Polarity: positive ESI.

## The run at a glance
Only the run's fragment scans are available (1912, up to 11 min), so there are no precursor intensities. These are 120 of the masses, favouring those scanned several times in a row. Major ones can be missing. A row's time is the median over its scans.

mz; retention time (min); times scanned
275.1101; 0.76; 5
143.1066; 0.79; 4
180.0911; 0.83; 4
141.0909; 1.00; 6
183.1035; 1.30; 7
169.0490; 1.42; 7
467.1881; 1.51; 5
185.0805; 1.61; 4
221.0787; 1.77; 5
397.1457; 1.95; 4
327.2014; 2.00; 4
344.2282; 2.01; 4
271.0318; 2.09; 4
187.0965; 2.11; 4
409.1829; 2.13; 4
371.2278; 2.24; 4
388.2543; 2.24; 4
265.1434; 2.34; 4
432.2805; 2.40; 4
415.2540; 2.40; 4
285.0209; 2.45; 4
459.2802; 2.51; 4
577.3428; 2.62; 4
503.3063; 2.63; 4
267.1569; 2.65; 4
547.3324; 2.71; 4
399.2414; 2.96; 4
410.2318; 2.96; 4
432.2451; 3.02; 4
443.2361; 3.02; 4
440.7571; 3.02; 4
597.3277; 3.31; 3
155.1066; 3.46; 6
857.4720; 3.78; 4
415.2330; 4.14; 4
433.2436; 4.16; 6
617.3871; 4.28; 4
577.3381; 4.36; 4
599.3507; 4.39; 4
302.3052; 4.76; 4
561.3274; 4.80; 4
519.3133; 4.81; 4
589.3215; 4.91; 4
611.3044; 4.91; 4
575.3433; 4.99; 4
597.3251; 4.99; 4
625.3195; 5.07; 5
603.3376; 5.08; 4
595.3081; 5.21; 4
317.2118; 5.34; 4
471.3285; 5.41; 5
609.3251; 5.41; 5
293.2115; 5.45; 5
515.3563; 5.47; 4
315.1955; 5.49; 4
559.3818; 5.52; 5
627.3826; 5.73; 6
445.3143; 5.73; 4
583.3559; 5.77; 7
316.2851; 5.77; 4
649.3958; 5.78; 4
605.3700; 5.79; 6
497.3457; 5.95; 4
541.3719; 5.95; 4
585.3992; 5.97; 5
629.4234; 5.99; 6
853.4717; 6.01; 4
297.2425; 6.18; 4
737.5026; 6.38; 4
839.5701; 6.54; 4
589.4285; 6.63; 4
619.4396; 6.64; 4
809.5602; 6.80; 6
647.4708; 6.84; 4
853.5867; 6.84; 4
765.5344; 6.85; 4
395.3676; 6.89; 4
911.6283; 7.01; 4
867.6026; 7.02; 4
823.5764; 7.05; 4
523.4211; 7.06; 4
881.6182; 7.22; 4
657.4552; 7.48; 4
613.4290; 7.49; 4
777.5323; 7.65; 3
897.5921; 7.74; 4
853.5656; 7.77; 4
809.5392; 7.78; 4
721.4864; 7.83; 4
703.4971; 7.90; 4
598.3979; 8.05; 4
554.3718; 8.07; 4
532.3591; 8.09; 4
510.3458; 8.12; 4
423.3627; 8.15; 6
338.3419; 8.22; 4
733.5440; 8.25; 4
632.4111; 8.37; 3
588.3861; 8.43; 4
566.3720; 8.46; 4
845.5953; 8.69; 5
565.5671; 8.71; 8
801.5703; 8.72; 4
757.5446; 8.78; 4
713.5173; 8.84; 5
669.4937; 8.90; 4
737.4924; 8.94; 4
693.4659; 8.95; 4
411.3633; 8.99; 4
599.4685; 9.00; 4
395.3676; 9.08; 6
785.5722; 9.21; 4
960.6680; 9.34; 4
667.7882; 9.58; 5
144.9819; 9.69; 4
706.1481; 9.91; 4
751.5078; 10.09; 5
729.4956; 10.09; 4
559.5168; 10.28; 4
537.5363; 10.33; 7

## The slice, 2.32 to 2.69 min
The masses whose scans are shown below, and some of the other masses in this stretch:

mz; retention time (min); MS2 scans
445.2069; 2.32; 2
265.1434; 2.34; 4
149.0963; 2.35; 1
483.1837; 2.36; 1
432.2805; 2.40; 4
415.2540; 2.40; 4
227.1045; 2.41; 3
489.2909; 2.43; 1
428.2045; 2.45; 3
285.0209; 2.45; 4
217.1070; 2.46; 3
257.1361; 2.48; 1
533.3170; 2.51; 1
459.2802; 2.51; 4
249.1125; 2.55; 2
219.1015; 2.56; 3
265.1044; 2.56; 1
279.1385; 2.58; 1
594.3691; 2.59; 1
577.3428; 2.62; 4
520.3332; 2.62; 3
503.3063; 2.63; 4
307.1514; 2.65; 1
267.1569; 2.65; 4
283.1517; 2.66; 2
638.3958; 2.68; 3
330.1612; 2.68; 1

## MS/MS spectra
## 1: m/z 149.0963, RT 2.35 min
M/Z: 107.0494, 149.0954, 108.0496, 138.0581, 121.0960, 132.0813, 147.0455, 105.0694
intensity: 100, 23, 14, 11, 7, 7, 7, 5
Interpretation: C10H13O+; most likely C10H12O as [M+H]+. No structure assigned.
Possible structures for C10H14O2 [M+H-H2O]+ (probability): 4-(3-hydroxybutyl)phenol, CC(O)CCc1ccc(O)cc1: 0.11; other: 0.89
Assigned peaks: m/z 105.0694 C8H9+; m/z 107.0494 C7H7O+; m/z 149.0954 C10H13O+ (precursor)

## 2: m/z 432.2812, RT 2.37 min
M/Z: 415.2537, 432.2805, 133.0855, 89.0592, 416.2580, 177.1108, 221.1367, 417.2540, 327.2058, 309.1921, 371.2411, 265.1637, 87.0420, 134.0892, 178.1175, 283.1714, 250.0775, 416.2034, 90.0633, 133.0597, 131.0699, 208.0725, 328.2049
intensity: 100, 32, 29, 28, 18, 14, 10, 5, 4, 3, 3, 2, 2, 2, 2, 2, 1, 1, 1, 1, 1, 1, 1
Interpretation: Tentatively Nonaethylene glycol, OCCOCCOCCOCCOCCOCCOCCOCCOCCO (C18H38O10, [M+NH4]+). Another ion of the same compound would help confirm this.
Assigned peaks: m/z 89.0592 C4H9O2+; m/z 133.0855 C6H13O3+; m/z 415.2537 C18H39O10+; m/z 432.2805 C18H42NO10+ (precursor)

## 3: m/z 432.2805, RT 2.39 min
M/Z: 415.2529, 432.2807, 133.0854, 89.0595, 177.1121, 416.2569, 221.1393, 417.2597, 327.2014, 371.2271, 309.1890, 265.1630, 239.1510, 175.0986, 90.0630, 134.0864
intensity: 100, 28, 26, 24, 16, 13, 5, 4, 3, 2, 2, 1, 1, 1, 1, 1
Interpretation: Likely Nonaethylene glycol, OCCOCCOCCOCCOCCOCCOCCOCCOCCO (C18H38O10, [M+NH4]+).
Possible structures for C18H38O10 [M+NH4]+ (probability): Nonaethylene glycol, OCCOCCOCCOCCOCCOCCOCCOCCOCCO: 0.87; other: 0.13
Assigned peaks: m/z 89.0595 C4H9O2+ (piece *CCOCCO); m/z 133.0854 C6H13O3+ (piece *CCOCCOCCO); m/z 177.1121 C8H17O4+ (piece *CCOCCOCCOCCO); m/z 415.2529 C18H39O10+; m/z 432.2807 C18H42NO10+ (precursor)

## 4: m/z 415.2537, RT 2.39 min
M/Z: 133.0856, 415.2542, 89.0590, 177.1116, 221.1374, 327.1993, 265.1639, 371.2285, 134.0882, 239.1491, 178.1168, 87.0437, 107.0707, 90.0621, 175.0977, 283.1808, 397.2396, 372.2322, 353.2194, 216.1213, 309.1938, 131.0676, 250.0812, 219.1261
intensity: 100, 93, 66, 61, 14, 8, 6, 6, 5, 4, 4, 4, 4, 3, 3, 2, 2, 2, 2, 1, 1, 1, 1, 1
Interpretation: Appears at about the same time as scan 3, and together they fit one molecule, C18H38O10, as [M+NH4]+ there and [M+H]+ here. Neutral formula C18H38O10 ([M+H]+); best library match Nonaethylene glycol, SMILES C(COCCOCCOCCO)OCCOCCOCCOCCOCCO.
Assigned peaks: m/z 87.0437 C4H7O2+; m/z 89.0590 C4H9O2+ (piece *CCOCCO); m/z 107.0707 C4H11O3+ (piece *OCCOCCO); m/z 133.0856 C6H13O3+ (piece *CCOCCOCCO); m/z 177.1116 C8H17O4+ (piece *CCOCCOCCOCCO); m/z 221.1374 C10H21O5+ (piece *CCOCCOCCOCCOCCO); m/z 239.1491 C10H23O6+ (piece *OCCOCCOCCOCCOCCO); m/z 265.1639 C12H25O6+ (piece *CCOCCOCCOCCOCCOCCO); m/z 327.1993 C14H31O8+ (piece *OCCOCCOCCOCCOCCOCCOCCO); m/z 371.2285 C16H35O9+; m/z 415.2542 C18H39O10+ (precursor)

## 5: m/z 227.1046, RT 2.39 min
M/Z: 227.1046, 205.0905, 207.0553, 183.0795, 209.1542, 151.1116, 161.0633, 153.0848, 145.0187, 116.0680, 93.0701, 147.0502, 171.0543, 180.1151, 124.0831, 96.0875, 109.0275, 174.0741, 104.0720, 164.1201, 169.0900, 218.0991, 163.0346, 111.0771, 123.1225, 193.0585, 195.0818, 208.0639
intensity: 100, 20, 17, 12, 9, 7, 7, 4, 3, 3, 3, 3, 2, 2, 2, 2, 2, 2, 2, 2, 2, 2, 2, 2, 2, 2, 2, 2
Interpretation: Low-mass fragments fit 151.1116 C10H15O+, 93.0701 C7H9+. No confident formula. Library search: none.

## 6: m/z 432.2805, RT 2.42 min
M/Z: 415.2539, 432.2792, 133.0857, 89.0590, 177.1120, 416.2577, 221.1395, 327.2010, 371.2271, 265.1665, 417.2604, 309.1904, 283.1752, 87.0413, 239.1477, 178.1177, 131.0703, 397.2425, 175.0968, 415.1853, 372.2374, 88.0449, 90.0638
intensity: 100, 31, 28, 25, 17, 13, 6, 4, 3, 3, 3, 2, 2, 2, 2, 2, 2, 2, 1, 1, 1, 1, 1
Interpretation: Likely Nonaethylene glycol, OCCOCCOCCOCCOCCOCCOCCOCCOCCO (C18H38O10, [M+NH4]+). Likely class: Organooxygen compounds.
Possible structures for C18H38O10 [M+NH4]+ (probability): Nonaethylene glycol, OCCOCCOCCOCCOCCOCCOCCOCCOCCO: 0.87; other: 0.13
Assigned peaks: m/z 89.0590 C4H9O2+ (piece *CCOCCO); m/z 133.0857 C6H13O3+ (piece *CCOCCOCCO); m/z 177.1120 C8H17O4+ (piece *CCOCCOCCOCCO); m/z 327.2010 C14H31O8+ (piece *OCCOCCOCCOCCOCCOCCOCCO); m/z 415.2539 C18H39O10+; m/z 432.2792 C18H42NO10+ (precursor)

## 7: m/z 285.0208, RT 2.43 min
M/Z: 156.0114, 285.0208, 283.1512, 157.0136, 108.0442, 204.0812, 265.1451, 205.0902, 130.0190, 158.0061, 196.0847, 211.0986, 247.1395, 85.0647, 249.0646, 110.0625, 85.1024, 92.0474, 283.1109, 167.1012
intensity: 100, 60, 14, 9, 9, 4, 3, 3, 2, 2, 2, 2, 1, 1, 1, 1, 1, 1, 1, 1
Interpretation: Tentatively Sulfachloropyridazine, Nc1ccc(S(=O)(=O)Nc2ccc(Cl)nn2)cc1 (C10H9ClN4O2S, [M+H]+). Likely class: Benzene and substituted derivatives. This scan alone may not settle the call.
Possible structures for C10H9ClN4O2S [M+H]+ (probability): Sulfachloropyridazine, Nc1ccc(S(=O)(=O)Nc2ccc(Cl)nn2)cc1: 0.54; Sulfaclozine, Nc1ccc(S(=O)(=O)Nc2cncc(Cl)n2)cc1: 0.33; sulfachlorpyrazine, Nc1ccc(S(=O)(=O)Nc2cnc(Cl)cn2)cc1: 0.03; other: 0.10
Assigned peaks: m/z 108.0442 C6H6NO+; m/z 156.0114 C6H6NO2S+; m/z 285.0208 C10H10ClN4O2S+ (precursor)

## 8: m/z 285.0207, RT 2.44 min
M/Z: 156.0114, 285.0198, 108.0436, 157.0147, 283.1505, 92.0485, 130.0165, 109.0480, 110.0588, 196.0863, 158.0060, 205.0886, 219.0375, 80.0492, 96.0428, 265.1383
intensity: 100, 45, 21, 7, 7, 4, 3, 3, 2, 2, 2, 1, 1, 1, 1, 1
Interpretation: C10H9ClN4O2S, seen as [M+H]+. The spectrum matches Sulfachloropyridazine, Nc1ccc(S(=O)(=O)Nc2ccc(Cl)nn2)cc1 (MSI level 2). Alternative with the same formula: Sulfaclozine (Nc1ccc(S(=O)(=O)Nc2cncc(Cl)n2)cc1).
Assigned peaks: m/z 92.0485 C6H6N+; m/z 108.0436 C6H6NO+; m/z 130.0165 C4H5ClN3+; m/z 156.0114 C6H6NO2S+; m/z 285.0198 C10H10ClN4O2S+ (precursor)

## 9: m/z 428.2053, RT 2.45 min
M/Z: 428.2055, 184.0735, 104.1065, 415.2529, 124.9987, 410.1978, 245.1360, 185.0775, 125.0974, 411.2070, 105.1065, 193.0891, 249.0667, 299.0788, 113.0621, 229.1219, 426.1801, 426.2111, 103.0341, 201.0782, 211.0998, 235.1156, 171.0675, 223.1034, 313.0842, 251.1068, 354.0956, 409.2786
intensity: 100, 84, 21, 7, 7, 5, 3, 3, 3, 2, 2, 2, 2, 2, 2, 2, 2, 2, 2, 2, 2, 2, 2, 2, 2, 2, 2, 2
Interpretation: A weak lead: LPC 9:1;O2, C17H34NO9P, [M+H]+. This scan alone may not settle the call.
Assigned peaks: m/z 104.1065 C5H14NO+; m/z 124.9987 C2H6O4P+; m/z 184.0735 C5H15NO4P+; m/z 428.2055 C17H35NO9P+ (precursor)

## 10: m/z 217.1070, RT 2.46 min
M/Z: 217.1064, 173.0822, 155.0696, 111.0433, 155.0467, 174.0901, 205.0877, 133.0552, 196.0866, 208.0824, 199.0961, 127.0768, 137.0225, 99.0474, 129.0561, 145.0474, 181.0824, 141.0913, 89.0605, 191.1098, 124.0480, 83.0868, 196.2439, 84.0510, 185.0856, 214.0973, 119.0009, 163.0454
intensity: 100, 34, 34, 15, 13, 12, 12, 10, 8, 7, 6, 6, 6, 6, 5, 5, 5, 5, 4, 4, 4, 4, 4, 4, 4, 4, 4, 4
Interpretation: Best ion formula, uncertain: C10H17O5+.

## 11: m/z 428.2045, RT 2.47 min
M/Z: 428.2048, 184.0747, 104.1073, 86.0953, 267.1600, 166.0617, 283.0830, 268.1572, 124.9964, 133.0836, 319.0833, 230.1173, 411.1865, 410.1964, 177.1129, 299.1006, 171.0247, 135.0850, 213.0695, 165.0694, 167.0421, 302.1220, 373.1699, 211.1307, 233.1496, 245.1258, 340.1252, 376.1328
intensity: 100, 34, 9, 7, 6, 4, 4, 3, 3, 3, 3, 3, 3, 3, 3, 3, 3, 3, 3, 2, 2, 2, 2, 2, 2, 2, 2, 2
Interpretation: A weak lead: LPC 9:1;O2, C17H34NO9P, [M+H]+.
Assigned peaks: m/z 86.0953 C5H12N+; m/z 104.1073 C5H14NO+; m/z 165.0694 C13H9+; m/z 166.0617 C5H13NO3P+; m/z 184.0747 C12H10NO+; m/z 213.0695 C17H9+; m/z 230.1173 C14H16NO2+; m/z 428.2048 C17H35NO9P+ (precursor)

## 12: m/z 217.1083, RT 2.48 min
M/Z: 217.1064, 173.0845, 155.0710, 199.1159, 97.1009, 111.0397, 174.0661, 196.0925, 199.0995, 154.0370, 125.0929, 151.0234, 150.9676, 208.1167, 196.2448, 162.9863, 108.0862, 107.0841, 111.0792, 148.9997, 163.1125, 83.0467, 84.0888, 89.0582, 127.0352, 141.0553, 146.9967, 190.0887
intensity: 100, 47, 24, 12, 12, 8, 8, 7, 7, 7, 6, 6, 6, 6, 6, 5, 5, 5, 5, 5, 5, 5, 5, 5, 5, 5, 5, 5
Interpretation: Low-mass fragments fit 97.1009 C7H13+. No confident formula. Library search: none.

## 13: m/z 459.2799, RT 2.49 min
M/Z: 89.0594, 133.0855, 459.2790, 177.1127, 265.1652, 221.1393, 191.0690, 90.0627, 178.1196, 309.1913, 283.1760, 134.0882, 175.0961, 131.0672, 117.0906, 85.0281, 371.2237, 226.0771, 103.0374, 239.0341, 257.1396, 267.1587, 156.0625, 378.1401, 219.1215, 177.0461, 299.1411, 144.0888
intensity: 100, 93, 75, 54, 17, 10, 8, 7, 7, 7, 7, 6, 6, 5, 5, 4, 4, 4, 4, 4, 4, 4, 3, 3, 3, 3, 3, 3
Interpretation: decaethylene glycol, OCCOCCOCCOCCOCCOCCOCCOCCOCCOCCO; C20H42O11, [M+H]+. No standard was run.
Possible structures for C20H42O11 [M+H]+ (probability): decaethylene glycol, OCCOCCOCCOCCOCCOCCOCCOCCOCCOCCO: 0.91; other: 0.09
Assigned peaks: m/z 85.0281 C4H5O2+; m/z 89.0594 C4H9O2+ (piece *CCOCCO); m/z 117.0906 C6H13O2+; m/z 133.0855 C6H13O3+ (piece *CCOCCOCCO); m/z 175.0961 C8H15O4+; m/z 177.1127 C8H17O4+ (piece *CCOCCOCCOCCO); m/z 191.0690 C11H11O3+; m/z 265.1652 C12H25O6+ (piece *CCOCCOCCOCCOCCOCCO); m/z 283.1760 C12H27O7+ (piece *OCCOCCOCCOCCOCCOCCO); m/z 309.1913 C14H29O7+ (piece *CCOCCOCCOCCOCCOCCOCCO)

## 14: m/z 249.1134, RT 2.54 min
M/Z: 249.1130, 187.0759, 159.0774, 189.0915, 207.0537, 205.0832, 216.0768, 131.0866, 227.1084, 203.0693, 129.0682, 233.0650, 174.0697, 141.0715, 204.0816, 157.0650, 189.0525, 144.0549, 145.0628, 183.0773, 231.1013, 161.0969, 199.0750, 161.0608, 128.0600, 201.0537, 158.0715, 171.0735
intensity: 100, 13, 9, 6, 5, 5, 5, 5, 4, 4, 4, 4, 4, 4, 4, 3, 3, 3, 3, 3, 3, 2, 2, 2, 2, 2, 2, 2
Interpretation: Ion formula C14H17O4+; adduct and structure open. This scan alone may not settle the call.

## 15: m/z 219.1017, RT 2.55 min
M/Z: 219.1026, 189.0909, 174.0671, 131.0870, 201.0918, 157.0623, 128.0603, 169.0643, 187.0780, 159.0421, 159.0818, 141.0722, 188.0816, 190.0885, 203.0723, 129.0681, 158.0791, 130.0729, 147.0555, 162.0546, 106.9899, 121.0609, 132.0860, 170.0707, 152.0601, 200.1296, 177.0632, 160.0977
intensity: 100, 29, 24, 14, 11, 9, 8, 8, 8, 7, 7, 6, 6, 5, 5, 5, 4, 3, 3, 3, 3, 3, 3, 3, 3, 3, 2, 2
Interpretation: Ion formula C13H15O3+; adduct and structure open.

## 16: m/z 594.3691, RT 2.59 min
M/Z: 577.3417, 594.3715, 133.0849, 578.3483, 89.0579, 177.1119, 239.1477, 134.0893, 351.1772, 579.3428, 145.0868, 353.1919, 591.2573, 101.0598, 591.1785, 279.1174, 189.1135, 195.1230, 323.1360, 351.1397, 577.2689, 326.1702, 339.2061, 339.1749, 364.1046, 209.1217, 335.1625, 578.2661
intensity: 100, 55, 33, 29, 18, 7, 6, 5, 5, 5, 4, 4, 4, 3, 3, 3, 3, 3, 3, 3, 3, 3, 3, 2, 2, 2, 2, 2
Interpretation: C25H56NO14+; most likely C25H52O14 as [M+NH4]+. No structure assigned.
Possible structures for C25H52O14 [M+NH4]+ (probability): OCCOCCOCCOCCOCCOCCOCC(O)COCCOCCOCCOCCOCCO (in silico): 0.06; OCCOCCOCCOCCOCCOCCOCCOCC(O)COCCOCCOCCOCCO (in silico): 0.04; other: 0.90
Assigned peaks: m/z 133.0849 C6H13O3+; m/z 177.1119 C8H17O4+; m/z 239.1477 C10H23O6+; m/z 577.3417 C25H53O14+; m/z 594.3715 C25H56NO14+ (precursor)

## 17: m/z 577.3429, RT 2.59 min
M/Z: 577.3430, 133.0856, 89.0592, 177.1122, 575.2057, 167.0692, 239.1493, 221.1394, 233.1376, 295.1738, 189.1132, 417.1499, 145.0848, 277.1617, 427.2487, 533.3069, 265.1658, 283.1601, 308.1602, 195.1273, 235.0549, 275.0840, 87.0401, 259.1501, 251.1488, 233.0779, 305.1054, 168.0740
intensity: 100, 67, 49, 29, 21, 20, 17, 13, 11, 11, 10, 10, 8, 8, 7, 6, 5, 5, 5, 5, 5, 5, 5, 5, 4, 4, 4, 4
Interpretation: Elutes with scan 16, and together they fit one molecule, C25H52O14, as [M+NH4]+ there and [M+H]+ here. So this ion is probably C25H53O14+.
Assigned peaks: m/z 89.0592 C4H9O2+; m/z 133.0856 C6H13O3+; m/z 145.0848 C7H13O3+; m/z 167.0692 C9H11O3+; m/z 177.1122 C8H17O4+; m/z 233.1376 C11H21O5+; m/z 239.1493 C10H23O6+; m/z 251.1488 C11H23O6+; m/z 295.1738 C13H27O7+; m/z 577.3430 C25H53O14+ (precursor)

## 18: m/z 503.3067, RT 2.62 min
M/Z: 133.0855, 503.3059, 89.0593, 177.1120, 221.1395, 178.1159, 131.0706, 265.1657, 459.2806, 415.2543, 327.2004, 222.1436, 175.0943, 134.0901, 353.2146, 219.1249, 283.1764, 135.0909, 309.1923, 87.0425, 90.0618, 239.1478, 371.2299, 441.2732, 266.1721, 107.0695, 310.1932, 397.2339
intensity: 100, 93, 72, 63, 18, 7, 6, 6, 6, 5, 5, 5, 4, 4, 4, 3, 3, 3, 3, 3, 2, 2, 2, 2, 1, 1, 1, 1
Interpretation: Level 2: undecaethylene glycol | C22H46O12 | [M+H]+ | OCCOCCOCCOCCOCCOCCOCCOCCOCCOCCOCCO.
Assigned peaks: m/z 89.0593 C4H9O2+ (piece *CCOCCO); m/z 107.0695 C4H11O3+ (piece *OCCOCCO); m/z 131.0706 C6H11O3+; m/z 133.0855 C6H13O3+ (piece *CCOCCOCCO); m/z 177.1120 C8H17O4+ (piece *CCOCCOCCOCCO); m/z 239.1478 C10H23O6+ (piece *OCCOCCOCCOCCOCCO); m/z 327.2004 C14H31O8+ (piece *OCCOCCOCCOCCOCCOCCOCCO); m/z 459.2806 C20H43O11+; m/z 503.3059 C22H47O12+ (precursor)

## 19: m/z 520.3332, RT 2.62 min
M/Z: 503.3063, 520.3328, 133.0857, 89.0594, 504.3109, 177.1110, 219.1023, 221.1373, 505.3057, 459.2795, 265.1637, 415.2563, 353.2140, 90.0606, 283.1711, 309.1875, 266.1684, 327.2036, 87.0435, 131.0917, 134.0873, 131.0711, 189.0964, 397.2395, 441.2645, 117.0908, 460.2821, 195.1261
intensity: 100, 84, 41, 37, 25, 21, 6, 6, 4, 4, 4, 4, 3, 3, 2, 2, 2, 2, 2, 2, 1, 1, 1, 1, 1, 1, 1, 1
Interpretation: Elutes with scan 18, and together they fit one molecule, C22H46O12, as [M+H]+ there and [M+NH4]+ here. Likely undecaethylene glycol, OCCOCCOCCOCCOCCOCCOCCOCCOCCOCCOCCO (C22H46O12, [M+NH4]+).
Possible structures for C22H46O12 [M+NH4]+ (probability): undecaethylene glycol, OCCOCCOCCOCCOCCOCCOCCOCCOCCOCCOCCO: 0.86; other: 0.14
Assigned peaks: m/z 89.0594 C4H9O2+ (piece *CCOCCO); m/z 133.0857 C6H13O3+ (piece *CCOCCOCCO); m/z 177.1110 C8H17O4+ (piece *CCOCCOCCOCCO); m/z 221.1373 C10H21O5+ (piece *CCOCCOCCOCCOCCO); m/z 459.2795 C20H43O11+ (piece *OCCOCCOCCOCCOCCOCCOCCOCCOCCOCCO); m/z 503.3063 C22H47O12+; m/z 520.3328 C22H50NO12+ (precursor)

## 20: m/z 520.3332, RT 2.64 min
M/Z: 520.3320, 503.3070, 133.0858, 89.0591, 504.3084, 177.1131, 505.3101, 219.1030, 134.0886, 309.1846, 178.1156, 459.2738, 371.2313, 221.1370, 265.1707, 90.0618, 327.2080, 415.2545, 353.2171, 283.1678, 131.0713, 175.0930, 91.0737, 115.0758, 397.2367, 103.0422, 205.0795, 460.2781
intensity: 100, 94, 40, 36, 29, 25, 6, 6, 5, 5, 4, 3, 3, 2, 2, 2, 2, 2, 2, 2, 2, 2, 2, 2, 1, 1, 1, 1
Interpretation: Comes out with scan 18, and the two masses fit one molecule, C22H46O12, as [M+H]+ there and [M+NH4]+ here. Likely undecaethylene glycol, OCCOCCOCCOCCOCCOCCOCCOCCOCCOCCOCCO (C22H46O12, [M+NH4]+). Likely class: Organooxygen compounds.
Possible structures for C22H46O12 [M+NH4]+ (probability): undecaethylene glycol, OCCOCCOCCOCCOCCOCCOCCOCCOCCOCCOCCO: 0.86; other: 0.14
Assigned peaks: m/z 89.0591 C4H9O2+ (piece *CCOCCO); m/z 133.0858 C6H13O3+ (piece *CCOCCOCCO); m/z 503.3070 C22H47O12+; m/z 520.3320 C22H50NO12+ (precursor)

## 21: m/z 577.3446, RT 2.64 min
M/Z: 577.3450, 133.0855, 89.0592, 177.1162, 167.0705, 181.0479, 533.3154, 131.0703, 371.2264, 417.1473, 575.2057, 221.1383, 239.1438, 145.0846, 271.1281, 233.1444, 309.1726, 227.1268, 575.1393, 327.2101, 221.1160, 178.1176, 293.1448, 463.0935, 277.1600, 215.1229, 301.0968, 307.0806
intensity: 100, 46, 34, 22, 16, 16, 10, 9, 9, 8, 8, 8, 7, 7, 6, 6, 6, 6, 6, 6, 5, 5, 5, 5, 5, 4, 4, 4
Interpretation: Appears at about the same time as scan 16, and together they fit one molecule, C25H52O14, as [M+NH4]+ there and [M+H]+ here. So this ion is probably C25H53O14+.
Assigned peaks: m/z 89.0592 C4H9O2+; m/z 131.0703 C6H11O3+; m/z 133.0855 C6H13O3+; m/z 167.0705 C9H11O3+; m/z 221.1160 C13H17O3+; m/z 221.1383 C10H21O5+; m/z 227.1268 C12H19O4+; m/z 371.2264 C16H35O9+; m/z 533.3154 C23H49O13+; m/z 577.3450 C25H53O14+ (precursor)

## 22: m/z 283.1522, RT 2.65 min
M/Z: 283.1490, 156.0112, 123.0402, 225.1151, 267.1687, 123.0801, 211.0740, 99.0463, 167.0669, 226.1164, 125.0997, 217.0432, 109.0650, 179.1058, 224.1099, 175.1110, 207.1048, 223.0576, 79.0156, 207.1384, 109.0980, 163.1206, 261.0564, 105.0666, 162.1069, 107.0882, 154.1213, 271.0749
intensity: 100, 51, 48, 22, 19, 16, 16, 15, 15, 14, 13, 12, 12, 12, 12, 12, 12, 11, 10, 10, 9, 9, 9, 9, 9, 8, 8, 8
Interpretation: Low-mass fragments fit 123.0801 C8H11O+, 109.0650 C7H9O+. No confident formula. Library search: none.

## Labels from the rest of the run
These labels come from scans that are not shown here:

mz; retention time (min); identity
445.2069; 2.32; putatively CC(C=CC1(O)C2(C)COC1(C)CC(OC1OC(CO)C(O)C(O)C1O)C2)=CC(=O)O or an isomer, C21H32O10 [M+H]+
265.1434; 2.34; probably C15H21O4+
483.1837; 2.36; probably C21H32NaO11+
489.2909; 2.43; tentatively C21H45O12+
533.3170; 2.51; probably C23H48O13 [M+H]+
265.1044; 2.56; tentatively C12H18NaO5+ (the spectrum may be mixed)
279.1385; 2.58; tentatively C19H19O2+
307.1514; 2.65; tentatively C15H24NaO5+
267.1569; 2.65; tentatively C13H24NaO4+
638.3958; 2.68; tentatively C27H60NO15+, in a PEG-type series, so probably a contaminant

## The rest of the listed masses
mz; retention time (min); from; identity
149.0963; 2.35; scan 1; probably C10H12O [M+H]+
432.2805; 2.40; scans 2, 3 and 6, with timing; probably [M+NH4]+ of the molecule that gives 415.2540 (putatively Nonaethylene glycol), usually a lab contaminant
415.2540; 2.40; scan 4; putatively Nonaethylene glycol, C18H38O10 [M+H]+, usually a lab contaminant
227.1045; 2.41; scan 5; unknown
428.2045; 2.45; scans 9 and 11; tentatively LPC 9:1;O2, C17H34NO9P [M+H]+
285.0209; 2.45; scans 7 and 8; putatively Sulfachloropyridazine or an isomer, C10H9ClN4O2S [M+H]+, often an added standard
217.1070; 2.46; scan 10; tentatively C10H17O5+
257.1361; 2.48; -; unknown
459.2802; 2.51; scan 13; decaethylene glycol, C20H42O11 [M+H]+, usually a lab contaminant
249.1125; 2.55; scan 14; probably C14H17O4+
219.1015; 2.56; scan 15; probably C13H15O3+
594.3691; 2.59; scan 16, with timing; probably [M+NH4]+ of the molecule that gives 577.3428 (C25H52O14)
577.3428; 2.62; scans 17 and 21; probably C25H52O14 [M+H]+
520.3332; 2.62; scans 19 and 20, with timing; probably [M+NH4]+ of the molecule that gives 503.3063 (putatively undecaethylene glycol), usually a lab contaminant
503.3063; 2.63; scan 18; putatively undecaethylene glycol, C22H46O12 [M+H]+, usually a lab contaminant
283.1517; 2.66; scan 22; unknown
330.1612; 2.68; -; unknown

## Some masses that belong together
- At 2.40 min, 2 masses probably come from one molecule, putatively Nonaethylene glycol (C18H38O10), usually a lab contaminant: 415.2540 [M+H]+ and 432.2805 [M+NH4]+.
- At 2.62 min, 2 masses probably come from one molecule, C25H52O14: 577.3428 [M+H]+ and 594.3691 [M+NH4]+.
- At 2.63 min, 2 masses probably come from one molecule, putatively undecaethylene glycol (C22H46O12), usually a lab contaminant: 503.3063 [M+H]+ and 520.3332 [M+NH4]+.